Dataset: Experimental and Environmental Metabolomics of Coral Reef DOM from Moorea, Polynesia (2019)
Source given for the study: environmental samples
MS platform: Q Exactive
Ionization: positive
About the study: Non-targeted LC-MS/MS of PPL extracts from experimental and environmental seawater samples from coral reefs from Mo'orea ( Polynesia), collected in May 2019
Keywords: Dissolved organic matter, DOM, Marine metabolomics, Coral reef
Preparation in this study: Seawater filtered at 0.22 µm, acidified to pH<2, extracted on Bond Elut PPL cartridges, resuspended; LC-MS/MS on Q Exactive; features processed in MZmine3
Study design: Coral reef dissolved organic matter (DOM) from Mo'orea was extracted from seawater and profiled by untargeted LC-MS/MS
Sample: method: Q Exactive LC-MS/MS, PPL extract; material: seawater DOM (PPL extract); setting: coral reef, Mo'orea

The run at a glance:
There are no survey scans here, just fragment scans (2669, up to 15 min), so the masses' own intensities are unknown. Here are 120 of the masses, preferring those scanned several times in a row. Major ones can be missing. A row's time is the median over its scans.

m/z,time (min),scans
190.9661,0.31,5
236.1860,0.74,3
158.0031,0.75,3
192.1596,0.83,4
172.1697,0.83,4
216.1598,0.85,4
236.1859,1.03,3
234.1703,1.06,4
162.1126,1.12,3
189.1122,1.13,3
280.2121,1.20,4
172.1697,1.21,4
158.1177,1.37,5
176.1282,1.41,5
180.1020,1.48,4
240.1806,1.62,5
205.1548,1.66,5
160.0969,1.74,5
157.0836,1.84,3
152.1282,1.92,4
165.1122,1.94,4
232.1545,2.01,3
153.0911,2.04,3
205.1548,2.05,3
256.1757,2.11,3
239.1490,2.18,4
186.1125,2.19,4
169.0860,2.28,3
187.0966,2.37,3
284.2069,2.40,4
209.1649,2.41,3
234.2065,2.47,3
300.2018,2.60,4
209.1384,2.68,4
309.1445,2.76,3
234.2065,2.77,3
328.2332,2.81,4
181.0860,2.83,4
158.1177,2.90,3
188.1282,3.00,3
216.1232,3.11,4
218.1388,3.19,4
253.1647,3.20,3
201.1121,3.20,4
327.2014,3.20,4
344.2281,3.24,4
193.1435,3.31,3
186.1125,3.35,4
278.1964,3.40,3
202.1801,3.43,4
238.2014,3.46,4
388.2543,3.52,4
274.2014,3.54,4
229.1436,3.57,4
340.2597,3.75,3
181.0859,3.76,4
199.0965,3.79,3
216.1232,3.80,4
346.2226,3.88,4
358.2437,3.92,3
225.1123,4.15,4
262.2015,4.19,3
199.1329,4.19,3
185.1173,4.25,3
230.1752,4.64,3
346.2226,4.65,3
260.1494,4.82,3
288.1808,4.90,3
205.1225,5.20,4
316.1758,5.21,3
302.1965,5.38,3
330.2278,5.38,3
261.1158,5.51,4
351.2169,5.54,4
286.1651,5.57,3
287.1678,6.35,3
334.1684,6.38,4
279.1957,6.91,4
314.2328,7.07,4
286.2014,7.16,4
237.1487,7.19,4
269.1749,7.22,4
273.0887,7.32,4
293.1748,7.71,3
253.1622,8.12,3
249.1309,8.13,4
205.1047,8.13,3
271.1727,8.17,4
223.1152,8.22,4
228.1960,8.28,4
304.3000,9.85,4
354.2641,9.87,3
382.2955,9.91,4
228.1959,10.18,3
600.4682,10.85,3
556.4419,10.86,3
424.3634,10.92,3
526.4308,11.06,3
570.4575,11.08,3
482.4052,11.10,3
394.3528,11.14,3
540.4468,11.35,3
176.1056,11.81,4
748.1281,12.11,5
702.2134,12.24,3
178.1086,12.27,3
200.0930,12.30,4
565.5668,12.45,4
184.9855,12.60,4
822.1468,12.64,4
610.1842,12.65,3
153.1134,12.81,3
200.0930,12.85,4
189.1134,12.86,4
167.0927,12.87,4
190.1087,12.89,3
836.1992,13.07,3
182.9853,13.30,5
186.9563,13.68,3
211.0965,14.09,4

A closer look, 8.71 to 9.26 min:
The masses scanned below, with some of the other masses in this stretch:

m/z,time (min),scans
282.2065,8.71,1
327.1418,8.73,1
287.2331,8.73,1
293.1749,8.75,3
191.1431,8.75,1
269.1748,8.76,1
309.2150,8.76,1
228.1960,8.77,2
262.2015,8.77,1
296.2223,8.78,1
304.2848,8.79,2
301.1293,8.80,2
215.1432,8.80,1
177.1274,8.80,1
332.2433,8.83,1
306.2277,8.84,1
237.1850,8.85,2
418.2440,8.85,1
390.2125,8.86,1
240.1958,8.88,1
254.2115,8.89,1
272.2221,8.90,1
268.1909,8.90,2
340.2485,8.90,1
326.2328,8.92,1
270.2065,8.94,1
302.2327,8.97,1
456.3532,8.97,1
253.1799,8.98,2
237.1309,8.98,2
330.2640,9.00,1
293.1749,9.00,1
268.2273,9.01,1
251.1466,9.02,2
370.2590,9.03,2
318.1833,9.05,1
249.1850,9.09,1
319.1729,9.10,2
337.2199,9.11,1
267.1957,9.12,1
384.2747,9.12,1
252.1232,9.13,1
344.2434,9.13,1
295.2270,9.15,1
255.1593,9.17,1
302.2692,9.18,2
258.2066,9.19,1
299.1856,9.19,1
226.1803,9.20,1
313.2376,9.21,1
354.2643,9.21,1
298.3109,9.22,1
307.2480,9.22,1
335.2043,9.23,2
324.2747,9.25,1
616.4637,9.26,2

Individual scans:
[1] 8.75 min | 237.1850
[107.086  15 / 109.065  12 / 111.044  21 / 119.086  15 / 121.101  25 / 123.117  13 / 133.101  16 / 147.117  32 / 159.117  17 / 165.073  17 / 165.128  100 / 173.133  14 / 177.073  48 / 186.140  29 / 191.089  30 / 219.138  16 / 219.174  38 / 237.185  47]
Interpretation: The ion is C15H25O2+. (p = 1.00).
Peak formulas, by exact mass:
- m/z 107.086 C8H11+
- m/z 109.065 C7H9O+
- m/z 111.044 C6H7O2+
- m/z 119.086 C9H11+
- m/z 123.117 C9H15+
- m/z 147.117 C11H15+ (C4H10O2 lost)
- m/z 159.117 C12H15+
- m/z 165.128 C11H17O+ (C4H8O lost)
- m/z 173.133 C13H17+
- m/z 186.140 C14H18+•
- m/z 219.174 C15H23O+ (H2O lost)
- m/z 237.185 precursor

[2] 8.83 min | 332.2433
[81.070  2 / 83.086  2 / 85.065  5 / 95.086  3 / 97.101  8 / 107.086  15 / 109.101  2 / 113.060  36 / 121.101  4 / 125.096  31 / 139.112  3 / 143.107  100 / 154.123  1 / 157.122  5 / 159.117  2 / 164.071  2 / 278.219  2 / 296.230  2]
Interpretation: Ion C17H34NO5+, likely [M+NH4]+ of C17H30O5; structure open. (p = 0.85).
Peak formulas, by exact mass:
- m/z 85.065 C5H9O+
- m/z 97.101 C7H13+
- m/z 107.086 C8H11+
- m/z 113.060 C6H9O2+
- m/z 125.096 C8H13O+
- m/z 143.107 C8H15O2+
- m/z 157.122 C9H17O2+

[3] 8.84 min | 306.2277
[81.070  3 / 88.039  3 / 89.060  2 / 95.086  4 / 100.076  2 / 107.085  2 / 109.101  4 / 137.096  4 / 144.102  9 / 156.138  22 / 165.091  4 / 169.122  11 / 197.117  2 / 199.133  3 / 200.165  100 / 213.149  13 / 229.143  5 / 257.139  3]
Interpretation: Ion C15H32NO5+, likely [M+H]+ of C15H31NO5; structure open. (p = 0.91).
Peak formulas, by exact mass:
- m/z 144.102 C7H14NO2+
- m/z 156.138 C9H18NO+
- m/z 200.165 C11H22NO2+
- m/z 213.149 C12H21O3+
- m/z 229.143 C12H21O4+
Ranked candidates for C15H31NO5 [M+H]+:
- CCCCN(CCCC)C(=O)OCCOCCOCCO (in silico) 13%
- not listed 87%

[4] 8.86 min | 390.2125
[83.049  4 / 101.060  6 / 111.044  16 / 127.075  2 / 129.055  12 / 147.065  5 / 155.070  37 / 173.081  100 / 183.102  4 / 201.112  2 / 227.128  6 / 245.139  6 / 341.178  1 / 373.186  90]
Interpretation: Ion C18H32NO8+, likely [M+NH4]+ of C18H28O8; structure open. (p = 1.00). Class: Carboxylic acids and derivatives.
Peak formulas, by exact mass:
- m/z 83.049 C5H7O+
- m/z 101.060 C5H9O2+
- m/z 111.044 C6H7O2+
- m/z 129.055 C6H9O3+
- m/z 147.065 C6H11O4+
- m/z 155.070 C8H11O3+
- m/z 173.081 C8H13O4+
- m/z 183.102 C10H15O3+
- m/z 227.128 C12H19O4+
- m/z 245.139 C12H21O5+
- m/z 373.186 C18H29O8+ (NH3 lost)
Ranked candidates for C18H28O8 [M+NH4]+:
- O=C1CCCCC(=O)OCCOC(=O)CCCCC(=O)OCCCCO1 (in silico) 11%
- not listed 89%

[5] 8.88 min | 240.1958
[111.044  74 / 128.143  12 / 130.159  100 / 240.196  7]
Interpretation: Ion C14H26NO2+, likely [M+H]+ of C14H25NO2; structure open. (p = 0.92).
Peak formulas, by exact mass:
- m/z 111.044 C6H7O2+
- m/z 128.143 C8H18N+
- m/z 130.159 C8H20N+
- m/z 240.196 precursor
Ranked candidates for C14H25NO2 [M+H]+:
- [5-[(octylamino)methyl]furan-2-yl]methanol, CCCCCCCCNCc1ccc(CO)o1 45%
- [5-[(dibutylamino)methyl]furan-2-yl]methanol, CCCCN(CCCC)Cc1ccc(CO)o1 24%
- [5-[[bis(2-methylpropyl)amino]methyl]furan-2-yl]methanol, CC(C)CN(Cc1ccc(CO)o1)CC(C)C 4%
- not listed 27%

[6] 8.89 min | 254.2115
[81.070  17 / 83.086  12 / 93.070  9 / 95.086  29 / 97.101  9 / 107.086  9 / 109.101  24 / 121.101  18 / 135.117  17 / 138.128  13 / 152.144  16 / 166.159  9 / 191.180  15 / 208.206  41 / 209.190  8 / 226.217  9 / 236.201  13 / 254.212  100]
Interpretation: The ion is C15H28NO2+. (p = 0.99).
Peak formulas, by exact mass:
- m/z 81.070 C6H9+
- m/z 83.086 C6H11+
- m/z 93.070 C7H9+
- m/z 95.086 C7H11+
- m/z 97.101 C7H13+
- m/z 107.086 C8H11+
- m/z 109.101 C8H13+
- m/z 135.117 C10H15+
- m/z 138.128 C9H16N+
- m/z 152.144 C10H18N+
- m/z 166.159 C11H20N+ (C4H8O2 lost)
- m/z 191.180 C14H23+ (CH5NO2 lost)
- m/z 208.206 C14H26N+ (CH2O2 lost)
- m/z 209.190 C14H25O+ (CH3NO lost)
- m/z 226.217 C14H28NO+ (CO lost)
- m/z 236.201 C15H26NO+ (H2O lost)
- m/z 254.212 precursor

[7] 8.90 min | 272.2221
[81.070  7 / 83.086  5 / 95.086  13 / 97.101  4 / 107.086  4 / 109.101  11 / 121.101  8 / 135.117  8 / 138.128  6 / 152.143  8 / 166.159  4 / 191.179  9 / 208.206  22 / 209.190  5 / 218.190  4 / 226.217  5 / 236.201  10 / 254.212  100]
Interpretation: Ion C15H30NO3+, likely [M+H]+ of C15H29NO3; structure open. (p = 0.98).
Peak formulas, by exact mass:
- m/z 81.070 C6H9+
- m/z 83.086 C6H11+
- m/z 95.086 C7H11+
- m/z 97.101 C7H13+
- m/z 109.101 C8H13+
- m/z 135.117 C10H15+
- m/z 138.128 C9H16N+
- m/z 152.143 C10H18N+
- m/z 166.159 C11H20N+
- m/z 191.179 C14H23+
- m/z 208.206 C14H26N+ (CH2O2 + H2O lost)
- m/z 209.190 C14H25O+ (CH5NO2 lost)
- m/z 226.217 C14H28NO+ (CH2O2 lost)
- m/z 236.201 C15H26NO+ (2 H2O lost)
- m/z 254.212 C15H28NO2+ (H2O lost)
Ranked candidates for C15H29NO3 [M+H]+:
- 15-amino-15-oxopentadecanoic acid, NC(=O)CCCCCCCCCCCCCC(=O)O (in silico) 16%
- not listed 84%

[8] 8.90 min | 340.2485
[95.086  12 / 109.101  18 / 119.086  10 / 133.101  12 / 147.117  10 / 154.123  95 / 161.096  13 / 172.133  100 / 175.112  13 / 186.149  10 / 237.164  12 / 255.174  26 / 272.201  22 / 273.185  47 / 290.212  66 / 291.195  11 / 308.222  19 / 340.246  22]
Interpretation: Ion C19H34NO4+, likely [M+H]+ of C19H33NO4; structure open. (p = 0.90).
Peak formulas, by exact mass:
- m/z 95.086 C7H11+
- m/z 109.101 C8H13+
- m/z 119.086 C9H11+
- m/z 147.117 C11H15+
- m/z 154.123 C9H16NO+
- m/z 161.096 C11H13O+
- m/z 172.133 C9H18NO2+
- m/z 175.112 C12H15O+
- m/z 186.149 C10H20NO2+
- m/z 237.164 C18H21+
- m/z 255.174 C18H23O+
- m/z 272.201 C18H26NO+
- m/z 273.185 C18H25O2+
- m/z 290.212 C18H28NO2+
- m/z 291.195 C18H27O3+
- m/z 308.222 C18H30NO3+ (CH4O lost)
- m/z 340.246 precursor

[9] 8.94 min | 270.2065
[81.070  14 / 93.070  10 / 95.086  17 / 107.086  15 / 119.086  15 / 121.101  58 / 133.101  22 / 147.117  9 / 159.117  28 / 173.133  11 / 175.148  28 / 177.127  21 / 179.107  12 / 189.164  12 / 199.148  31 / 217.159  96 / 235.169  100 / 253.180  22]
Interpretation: Ion C15H28NO3+, likely [M+NH4]+ of C15H24O3; structure open. (p = 1.00).
Peak formulas, by exact mass:
- m/z 81.070 C6H9+
- m/z 93.070 C7H9+
- m/z 95.086 C7H11+
- m/z 107.086 C8H11+
- m/z 119.086 C9H11+
- m/z 147.117 C11H15+
- m/z 159.117 C12H15+
- m/z 173.133 C13H17+
- m/z 175.148 C13H19+
- m/z 177.127 C12H17O+
- m/z 189.164 C14H21+
- m/z 199.148 C15H19+
- m/z 217.159 C15H21O+ (2 H2O + NH3 lost)
- m/z 235.169 C15H23O2+ (H2O + NH3 lost)
- m/z 253.180 C15H25O3+ (NH3 lost)

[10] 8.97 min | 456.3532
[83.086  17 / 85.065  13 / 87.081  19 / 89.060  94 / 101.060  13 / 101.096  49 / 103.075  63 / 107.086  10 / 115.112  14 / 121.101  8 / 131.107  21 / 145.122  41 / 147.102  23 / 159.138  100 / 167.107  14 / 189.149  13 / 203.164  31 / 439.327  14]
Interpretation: Ion C22H50NO8+, likely [M+NH4]+ of C22H46O8; structure open. (p = 0.91). Class: Organooxygen compounds.
Peak formulas, by exact mass:
- m/z 83.086 C6H11+
- m/z 85.065 C5H9O+
- m/z 87.081 C5H11O+
- m/z 89.060 C4H9O2+
- m/z 101.060 C5H9O2+
- m/z 101.096 C6H13O+
- m/z 103.075 C5H11O2+
- m/z 107.086 C8H11+
- m/z 115.112 C7H15O+
- m/z 131.107 C7H15O2+
- m/z 145.122 C8H17O2+
- m/z 147.102 C7H15O3+
- m/z 159.138 C9H19O2+
- m/z 167.107 C10H15O2+
- m/z 189.149 C10H21O3+
- m/z 203.164 C11H23O3+
- m/z 439.327 C22H47O8+ (NH3 lost)

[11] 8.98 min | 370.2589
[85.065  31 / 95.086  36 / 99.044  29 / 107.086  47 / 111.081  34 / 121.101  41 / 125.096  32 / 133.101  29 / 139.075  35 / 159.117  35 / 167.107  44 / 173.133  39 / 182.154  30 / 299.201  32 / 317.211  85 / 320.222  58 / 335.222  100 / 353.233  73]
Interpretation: The ion is C20H36NO5+. (p = 1.00).
Peak formulas, by exact mass:
- m/z 85.065 C5H9O+
- m/z 95.086 C7H11+
- m/z 99.044 C5H7O2+
- m/z 107.086 C8H11+
- m/z 111.081 C7H11O+
- m/z 125.096 C8H13O+
- m/z 139.075 C8H11O2+
- m/z 159.117 C12H15+
- m/z 167.107 C10H15O2+
- m/z 173.133 C13H17+
- m/z 182.154 C11H20NO+
- m/z 299.201 C20H27O2+
- m/z 317.211 C20H29O3+ (2 H2O + NH3 lost)
- m/z 320.222 C19H30NO3+
- m/z 335.222 C20H31O4+ (H2O + NH3 lost)
- m/z 353.233 C20H33O5+ (NH3 lost)

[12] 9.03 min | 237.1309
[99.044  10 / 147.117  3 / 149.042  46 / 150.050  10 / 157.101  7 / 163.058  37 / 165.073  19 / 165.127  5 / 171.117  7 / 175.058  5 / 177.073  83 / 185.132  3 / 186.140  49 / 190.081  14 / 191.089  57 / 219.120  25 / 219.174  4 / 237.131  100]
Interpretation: The ion is C14H21OS+. (p = 0.99).
Peak formulas, by exact mass:
- m/z 149.042 C9H9S+ (C5H12O lost)
- m/z 150.050 C9H10S+•
- m/z 157.101 C12H13+
- m/z 163.058 C10H11S+ (C4H10O lost)
- m/z 165.073 C10H13S+ (C4H8O lost)
- m/z 165.127 C11H17O+ (C3H4S lost)
- m/z 171.117 C13H15+
- m/z 175.058 C11H11S+
- m/z 177.073 C11H13S+ (C3H8O lost)
- m/z 186.140 C14H18+•
- m/z 190.081 C12H14S+•
- m/z 191.089 C12H15S+ (C2H6O lost)
- m/z 219.120 C14H19S+ (H2O lost)
- m/z 237.131 precursor

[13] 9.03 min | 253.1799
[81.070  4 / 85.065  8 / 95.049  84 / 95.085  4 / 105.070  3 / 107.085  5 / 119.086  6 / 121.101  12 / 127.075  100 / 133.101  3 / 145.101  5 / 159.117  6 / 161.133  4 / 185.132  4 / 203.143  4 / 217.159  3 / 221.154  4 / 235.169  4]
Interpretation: The ion is C15H25O3+. (p = 1.00).
Peak formulas, by exact mass:
- m/z 81.070 C6H9+
- m/z 85.065 C5H9O+
- m/z 95.049 C6H7O+
- m/z 107.085 C8H11+
- m/z 119.086 C9H11+
- m/z 127.075 C7H11O2+
- m/z 159.117 C12H15+
- m/z 203.143 C14H19O+
- m/z 221.154 C14H21O2+ (CH4O lost)

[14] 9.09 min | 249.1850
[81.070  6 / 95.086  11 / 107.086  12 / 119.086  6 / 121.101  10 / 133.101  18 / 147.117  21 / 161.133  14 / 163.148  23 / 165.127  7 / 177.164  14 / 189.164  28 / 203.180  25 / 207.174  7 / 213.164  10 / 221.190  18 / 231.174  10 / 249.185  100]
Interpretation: The ion is C16H25O2+. (p = 1.00).
Peak formulas, by exact mass:
- m/z 81.070 C6H9+
- m/z 95.086 C7H11+
- m/z 107.086 C8H11+
- m/z 119.086 C9H11+
- m/z 147.117 C11H15+
- m/z 161.133 C12H17+ (C4H8O2 lost)
- m/z 163.148 C12H19+ (C4H6O2 lost)
- m/z 165.127 C11H17O+ (C5H8O lost)
- m/z 177.164 C13H21+ (C3H4O2 lost)
- m/z 189.164 C14H21+ (C2H4O2 lost)
- m/z 203.180 C15H23+ (CH2O2 lost)
- m/z 207.174 C14H23O+ (C2H2O lost)
- m/z 213.164 C16H21+ (2 H2O lost)
- m/z 221.190 C15H25O+ (CO lost)
- m/z 231.174 C16H23O+ (H2O lost)
- m/z 249.185 precursor

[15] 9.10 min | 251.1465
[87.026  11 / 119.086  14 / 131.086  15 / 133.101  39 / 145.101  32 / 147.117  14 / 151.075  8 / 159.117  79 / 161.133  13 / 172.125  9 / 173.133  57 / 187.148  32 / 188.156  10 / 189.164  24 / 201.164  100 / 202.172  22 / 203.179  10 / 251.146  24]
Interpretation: Best ion formula, uncertain: C15H23OS+. (p = 0.66).
Peak formulas, by exact mass:
- m/z 87.026 C4H7S+
- m/z 119.086 C9H11+
- m/z 131.086 C10H11+
- m/z 145.101 C11H13+
- m/z 147.117 C11H15+
- m/z 159.117 C12H15+ (C3H8OS lost)
- m/z 161.133 C12H17+ (C3H6OS lost)
- m/z 173.133 C13H17+ (C2H6OS lost)
- m/z 187.148 C14H19+ (CH4OS lost)
- m/z 189.164 C14H21+ (CH2OS lost)
- m/z 201.164 C15H21+ (H2OS lost)
- m/z 202.172 C15H22+•
- m/z 203.179 C15H23+ (OS lost)
- m/z 251.146 precursor

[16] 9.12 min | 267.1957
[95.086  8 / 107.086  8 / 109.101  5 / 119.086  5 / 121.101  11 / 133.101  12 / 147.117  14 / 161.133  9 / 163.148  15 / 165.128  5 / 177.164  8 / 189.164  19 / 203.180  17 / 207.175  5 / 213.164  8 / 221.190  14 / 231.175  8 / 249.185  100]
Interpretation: Level 3: related to the [M+H-H2O]+ ion of 12,15-dihydroxy-7-methyl-8-oxabicyclo[11.3.0]hexadeca-2,10-dien-9-one, CC1CCCC=CC2CC(O)CC2C(O)C=CC(=O)O1, with +H4 (+4.0313 Da). Ion formula C16H27O3+. The formula is firmer than the structure.
Peak formulas, by exact mass:
- m/z 95.086 C7H11+
- m/z 107.086 C8H11+
- m/z 109.101 C8H13+
- m/z 119.086 C9H11+
- m/z 147.117 C11H15+
- m/z 161.133 C12H17+
- m/z 163.148 C12H19+
- m/z 177.164 C13H21+ (C3H6O3 lost)
- m/z 189.164 C14H21+ (C2H6O3 lost)
- m/z 203.180 C15H23+ (CH2O2 + H2O lost)
- m/z 207.175 C14H23O+ (C2H4O2 lost)
- m/z 213.164 C16H21+ (3 H2O lost)
- m/z 221.190 C15H25O+ (CH2O2 lost)
- m/z 231.175 C16H23O+ (2 H2O lost)
- m/z 249.185 C16H25O2+ (H2O lost)

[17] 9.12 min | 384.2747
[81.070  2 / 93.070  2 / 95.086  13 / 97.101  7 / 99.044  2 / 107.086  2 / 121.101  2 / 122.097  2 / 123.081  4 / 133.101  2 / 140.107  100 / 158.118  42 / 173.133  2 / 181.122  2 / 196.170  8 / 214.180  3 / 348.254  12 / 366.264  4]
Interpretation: Ion C21H38NO5+, likely [M+H]+ of C21H37NO5; structure open. (p = 0.98).
Peak formulas, by exact mass:
- m/z 95.086 C7H11+
- m/z 97.101 C7H13+
- m/z 140.107 C8H14NO+
- m/z 158.118 C8H16NO2+
- m/z 196.170 C12H22NO+
- m/z 348.254 C21H34NO3+ (2 H2O lost)
Ranked candidates for C21H37NO5 [M+H]+:
- O=C(O)CCCCCCCCCCCC(=O)NCC1CCC(C(=O)O)CC1 (in silico) 12%
- not listed 88%

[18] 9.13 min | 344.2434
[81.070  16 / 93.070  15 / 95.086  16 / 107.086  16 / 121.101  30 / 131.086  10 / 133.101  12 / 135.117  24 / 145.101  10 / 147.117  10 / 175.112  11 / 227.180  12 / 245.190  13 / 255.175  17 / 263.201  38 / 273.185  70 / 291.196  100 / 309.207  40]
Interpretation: Ion C18H34NO5+, likely [M+NH4]+ of C18H30O5; structure open. (p = 0.97).
Peak formulas, by exact mass:
- m/z 81.070 C6H9+
- m/z 93.070 C7H9+
- m/z 95.086 C7H11+
- m/z 107.086 C8H11+
- m/z 131.086 C10H11+
- m/z 135.117 C10H15+
- m/z 145.101 C11H13+
- m/z 147.117 C11H15+
- m/z 175.112 C12H15O+
- m/z 227.180 C17H23+
- m/z 245.190 C17H25O+
- m/z 255.175 C18H23O+
- m/z 263.201 C17H27O2+
- m/z 273.185 C18H25O2+
- m/z 291.196 C18H27O3+ (2 H2O + NH3 lost)
- m/z 309.207 C18H29O4+ (H2O + NH3 lost)

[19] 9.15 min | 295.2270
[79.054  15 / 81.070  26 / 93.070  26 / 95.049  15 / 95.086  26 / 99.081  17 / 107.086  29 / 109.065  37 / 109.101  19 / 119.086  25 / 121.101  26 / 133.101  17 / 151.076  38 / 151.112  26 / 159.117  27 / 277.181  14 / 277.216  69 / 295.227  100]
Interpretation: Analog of 8-[3-oxo-2-[(E)-pent-2-enyl]cyclopenten-1-yl]octanoic acid (CCC=CCC1=C(CCCCCCCC(=O)O)CCC1=O); mass difference +2.0157, +H2. Likely C18H30O3, observed as [M+H]+. The formula is firmer than the structure.
Peak formulas, by exact mass:
- m/z 79.054 C6H7+
- m/z 81.070 C6H9+
- m/z 93.070 C7H9+
- m/z 95.049 C6H7O+
- m/z 95.086 C7H11+
- m/z 99.081 C6H11O+
- m/z 107.086 C8H11+
- m/z 109.065 C7H9O+
- m/z 109.101 C8H13+
- m/z 119.086 C9H11+
- m/z 151.112 C10H15O+
- m/z 159.117 C12H15+
- m/z 277.216 C18H29O2+ (H2O lost)
- m/z 295.227 precursor

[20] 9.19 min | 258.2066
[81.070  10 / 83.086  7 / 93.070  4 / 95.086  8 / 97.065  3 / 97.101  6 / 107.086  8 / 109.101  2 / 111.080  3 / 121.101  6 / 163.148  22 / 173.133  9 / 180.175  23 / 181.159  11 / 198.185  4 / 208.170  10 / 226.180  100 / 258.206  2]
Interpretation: The ion is C14H28NO3+. (p = 1.00). Class: Fatty Acyls.
Peak formulas, by exact mass:
- m/z 81.070 C6H9+
- m/z 83.086 C6H11+
- m/z 95.086 C7H11+
- m/z 97.101 C7H13+
- m/z 107.086 C8H11+
- m/z 163.148 C12H19+
- m/z 173.133 C13H17+
- m/z 180.175 C12H22N+ (C2H6O3 lost)
- m/z 181.159 C12H21O+ (C2H7NO2 lost)
- m/z 198.185 C12H24NO+ (C2H4O2 lost)
- m/z 208.170 C13H22NO+
- m/z 226.180 C13H24NO2+ (CH4O lost)
- m/z 258.206 precursor

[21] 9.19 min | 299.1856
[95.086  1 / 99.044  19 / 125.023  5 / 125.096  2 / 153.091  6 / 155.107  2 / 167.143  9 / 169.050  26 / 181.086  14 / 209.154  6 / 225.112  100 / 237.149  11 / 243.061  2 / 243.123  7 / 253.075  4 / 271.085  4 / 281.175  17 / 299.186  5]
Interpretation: The ion is C16H27O5+. (p = 0.97).
Peak formulas, by exact mass:
- m/z 99.044 C5H7O2+
- m/z 125.023 C6H5O3+
- m/z 153.091 C9H13O2+
- m/z 167.143 C11H19O+
- m/z 169.050 C8H9O4+
- m/z 181.086 C10H13O3+
- m/z 209.154 C13H21O2+ (C3H6O3 lost)
- m/z 225.112 C12H17O4+ (C4H10O lost)
- m/z 237.149 C14H21O3+ (C2H6O2 lost)
- m/z 243.123 C12H19O5+ (C4H8 lost)
- m/z 281.175 C16H25O4+ (H2O lost)
- m/z 299.186 precursor

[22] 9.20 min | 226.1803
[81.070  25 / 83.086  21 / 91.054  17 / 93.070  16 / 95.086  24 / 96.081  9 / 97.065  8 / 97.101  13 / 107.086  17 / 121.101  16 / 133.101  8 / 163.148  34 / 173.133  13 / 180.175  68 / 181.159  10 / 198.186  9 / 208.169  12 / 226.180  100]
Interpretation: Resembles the [M+H-H2O]+ spectrum of Brassylic acid (O=C(O)CCCCCCCCCCCC(=O)O, m/z 227.1642); the precursor differs by +HN -O. That gives C13H24NO2+. Reads as O replaced by NH (such as acid to amide). Treat the relationship as a lead only.
Peak formulas, by exact mass:
- m/z 81.070 C6H9+
- m/z 83.086 C6H11+
- m/z 91.054 C7H7+
- m/z 93.070 C7H9+
- m/z 95.086 C7H11+
- m/z 96.081 C6H10N+
- m/z 97.065 C6H9O+
- m/z 97.101 C7H13+
- m/z 107.086 C8H11+
- m/z 163.148 C12H19+ (CH5NO2 lost)
- m/z 173.133 C13H17+ (2 H2O + NH3 lost)
- m/z 180.175 C12H22N+ (CH2O2 lost)
- m/z 181.159 C12H21O+ (CH3NO lost)
- m/z 208.169 C13H22NO+ (H2O lost)
- m/z 226.180 precursor

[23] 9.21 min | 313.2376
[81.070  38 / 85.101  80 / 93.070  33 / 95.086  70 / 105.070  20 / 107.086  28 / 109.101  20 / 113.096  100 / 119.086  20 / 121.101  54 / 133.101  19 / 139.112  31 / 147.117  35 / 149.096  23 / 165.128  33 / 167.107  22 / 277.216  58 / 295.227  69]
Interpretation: The ion is C18H33O4+. (p = 0.99).
Peak formulas, by exact mass:
- m/z 81.070 C6H9+
- m/z 85.101 C6H13+
- m/z 93.070 C7H9+
- m/z 95.086 C7H11+
- m/z 105.070 C8H9+
- m/z 107.086 C8H11+
- m/z 109.101 C8H13+
- m/z 113.096 C7H13O+
- m/z 119.086 C9H11+
- m/z 139.112 C9H15O+
- m/z 147.117 C11H15+
- m/z 149.096 C10H13O+
- m/z 165.128 C11H17O+
- m/z 167.107 C10H15O2+
- m/z 277.216 C18H29O2+ (2 H2O lost)
- m/z 295.227 C18H31O3+ (H2O lost)

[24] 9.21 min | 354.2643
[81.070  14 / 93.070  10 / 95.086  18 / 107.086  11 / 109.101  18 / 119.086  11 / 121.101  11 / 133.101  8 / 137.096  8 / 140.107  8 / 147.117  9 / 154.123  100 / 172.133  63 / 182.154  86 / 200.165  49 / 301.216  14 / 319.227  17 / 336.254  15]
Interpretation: The ion is C20H36NO4+. (p = 1.00).
Peak formulas, by exact mass:
- m/z 81.070 C6H9+
- m/z 93.070 C7H9+
- m/z 95.086 C7H11+
- m/z 107.086 C8H11+
- m/z 109.101 C8H13+
- m/z 119.086 C9H11+
- m/z 137.096 C9H13O+
- m/z 140.107 C8H14NO+
- m/z 147.117 C11H15+
- m/z 154.123 C9H16NO+
- m/z 172.133 C9H18NO2+
- m/z 182.154 C11H20NO+
- m/z 200.165 C11H22NO2+
- m/z 301.216 C20H29O2+ (2 H2O + NH3 lost)
- m/z 319.227 C20H31O3+ (H2O + NH3 lost)
- m/z 336.254 C20H34NO3+ (H2O lost)

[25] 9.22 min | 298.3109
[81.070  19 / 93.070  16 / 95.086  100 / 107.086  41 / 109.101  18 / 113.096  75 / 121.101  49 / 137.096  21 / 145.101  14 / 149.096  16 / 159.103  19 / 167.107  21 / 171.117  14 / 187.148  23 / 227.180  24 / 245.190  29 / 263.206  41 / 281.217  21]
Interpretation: Fragments with one fitting formula: 113.096 C7H13O+, 95.086 C7H11+, 93.070 C7H9+, 81.070 C6H9+. Tentative formulas, best first: C19H40NO+ 0.16. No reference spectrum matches.

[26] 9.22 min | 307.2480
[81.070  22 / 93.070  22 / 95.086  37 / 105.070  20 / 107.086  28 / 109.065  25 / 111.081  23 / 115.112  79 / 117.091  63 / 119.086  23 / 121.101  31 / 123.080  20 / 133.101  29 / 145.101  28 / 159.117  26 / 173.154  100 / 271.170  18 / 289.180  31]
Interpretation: Ion C16H35O5+, likely [M+H]+ of C16H34O5; structure open. (p = 0.90).
Peak formulas, by exact mass:
- m/z 81.070 C6H9+
- m/z 93.070 C7H9+
- m/z 95.086 C7H11+
- m/z 105.070 C8H9+
- m/z 107.086 C8H11+
- m/z 109.065 C7H9O+
- m/z 111.081 C7H11O+
- m/z 115.112 C7H15O+
- m/z 117.091 C6H13O2+
- m/z 119.086 C9H11+
- m/z 145.101 C11H13+
- m/z 159.117 C12H15+
- m/z 173.154 C10H21O2+
Ranked candidates for C16H34O5 [M+H]+:
- CCCCOCC(C)OCC(C)OCC(C)OCC(C)O 23%
- 2-[2-[2-(2-butoxypropoxy)propoxy]propoxy]propan-1-ol, CCCCOC(C)COC(C)COC(C)COC(C)CO 7%
- not listed 70%

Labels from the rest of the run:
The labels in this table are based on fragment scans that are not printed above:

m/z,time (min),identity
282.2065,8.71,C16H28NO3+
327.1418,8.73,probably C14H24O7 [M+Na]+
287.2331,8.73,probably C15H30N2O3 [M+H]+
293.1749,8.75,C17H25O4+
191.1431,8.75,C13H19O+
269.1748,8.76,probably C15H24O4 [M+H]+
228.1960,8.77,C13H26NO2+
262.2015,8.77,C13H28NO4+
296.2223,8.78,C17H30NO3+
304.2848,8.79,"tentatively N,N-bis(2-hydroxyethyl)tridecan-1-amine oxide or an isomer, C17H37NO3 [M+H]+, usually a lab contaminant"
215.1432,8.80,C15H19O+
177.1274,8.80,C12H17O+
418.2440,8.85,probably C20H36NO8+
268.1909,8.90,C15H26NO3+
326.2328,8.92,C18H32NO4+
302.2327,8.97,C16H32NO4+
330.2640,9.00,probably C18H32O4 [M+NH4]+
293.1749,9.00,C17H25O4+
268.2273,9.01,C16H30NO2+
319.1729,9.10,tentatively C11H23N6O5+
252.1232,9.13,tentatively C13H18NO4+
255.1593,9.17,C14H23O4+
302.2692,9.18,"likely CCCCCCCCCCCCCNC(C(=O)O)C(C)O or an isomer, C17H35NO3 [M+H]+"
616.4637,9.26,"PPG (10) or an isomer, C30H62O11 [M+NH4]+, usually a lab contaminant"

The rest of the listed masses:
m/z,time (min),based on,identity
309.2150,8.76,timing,probably [M+Na]+ of the molecule that gives 287.2331 (C15H30N2O3)
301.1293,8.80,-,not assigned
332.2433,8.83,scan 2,probably C17H30O5 [M+NH4]+
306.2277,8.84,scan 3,probably C15H31NO5 [M+H]+
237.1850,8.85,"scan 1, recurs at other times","C15H25O2+ (perhaps background, or a peak's tail)"
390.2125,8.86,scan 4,probably C18H28O8 [M+NH4]+
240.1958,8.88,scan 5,probably C14H25NO2 [M+H]+
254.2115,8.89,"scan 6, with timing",probably [M+H-H2O]+ of the molecule that gives 272.2221 (C15H29NO3)
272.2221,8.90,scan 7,probably C15H29NO3 [M+H]+
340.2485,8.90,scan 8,probably C19H33NO4 [M+H]+
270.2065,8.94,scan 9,probably C15H24O3 [M+NH4]+
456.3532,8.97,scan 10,probably C22H46O8 [M+NH4]+
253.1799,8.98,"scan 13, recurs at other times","C15H25O3+ (perhaps background, or a peak's tail)"
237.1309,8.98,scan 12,C14H21OS+
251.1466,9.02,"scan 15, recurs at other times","tentatively C15H23OS+ (perhaps background, or a peak's tail)"
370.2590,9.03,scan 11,C20H36NO5+
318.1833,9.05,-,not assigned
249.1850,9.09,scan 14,C16H25O2+
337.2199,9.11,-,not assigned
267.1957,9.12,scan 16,C16H27O3+
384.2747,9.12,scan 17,probably C21H37NO5 [M+H]+
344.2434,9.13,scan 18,probably C18H30O5 [M+NH4]+
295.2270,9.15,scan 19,probably C18H30O3 [M+H]+
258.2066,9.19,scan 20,C14H28NO3+
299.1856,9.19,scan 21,C16H27O5+
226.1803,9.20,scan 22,C13H24NO2+
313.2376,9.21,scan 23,C18H33O4+
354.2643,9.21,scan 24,C20H36NO4+
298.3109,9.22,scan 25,not assigned
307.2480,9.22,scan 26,probably C16H34O5 [M+H]+
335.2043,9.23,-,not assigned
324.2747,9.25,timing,probably [M+NH4]+ of the molecule that gives 307.2480 (C16H34O5)

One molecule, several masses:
- At 8.73 min, 2 masses probably come from one molecule, C15H30N2O3: 287.2331 [M+H]+ and 309.2150 [M+Na]+.
- At 8.90 min, 2 masses probably come from one molecule, C15H29NO3: 272.2221 [M+H]+ and 254.2115 [M+H-H2O]+.
- At 9.22 min, 2 masses probably come from one molecule, C16H34O5: 307.2480 [M+H]+ and 324.2747 [M+NH4]+.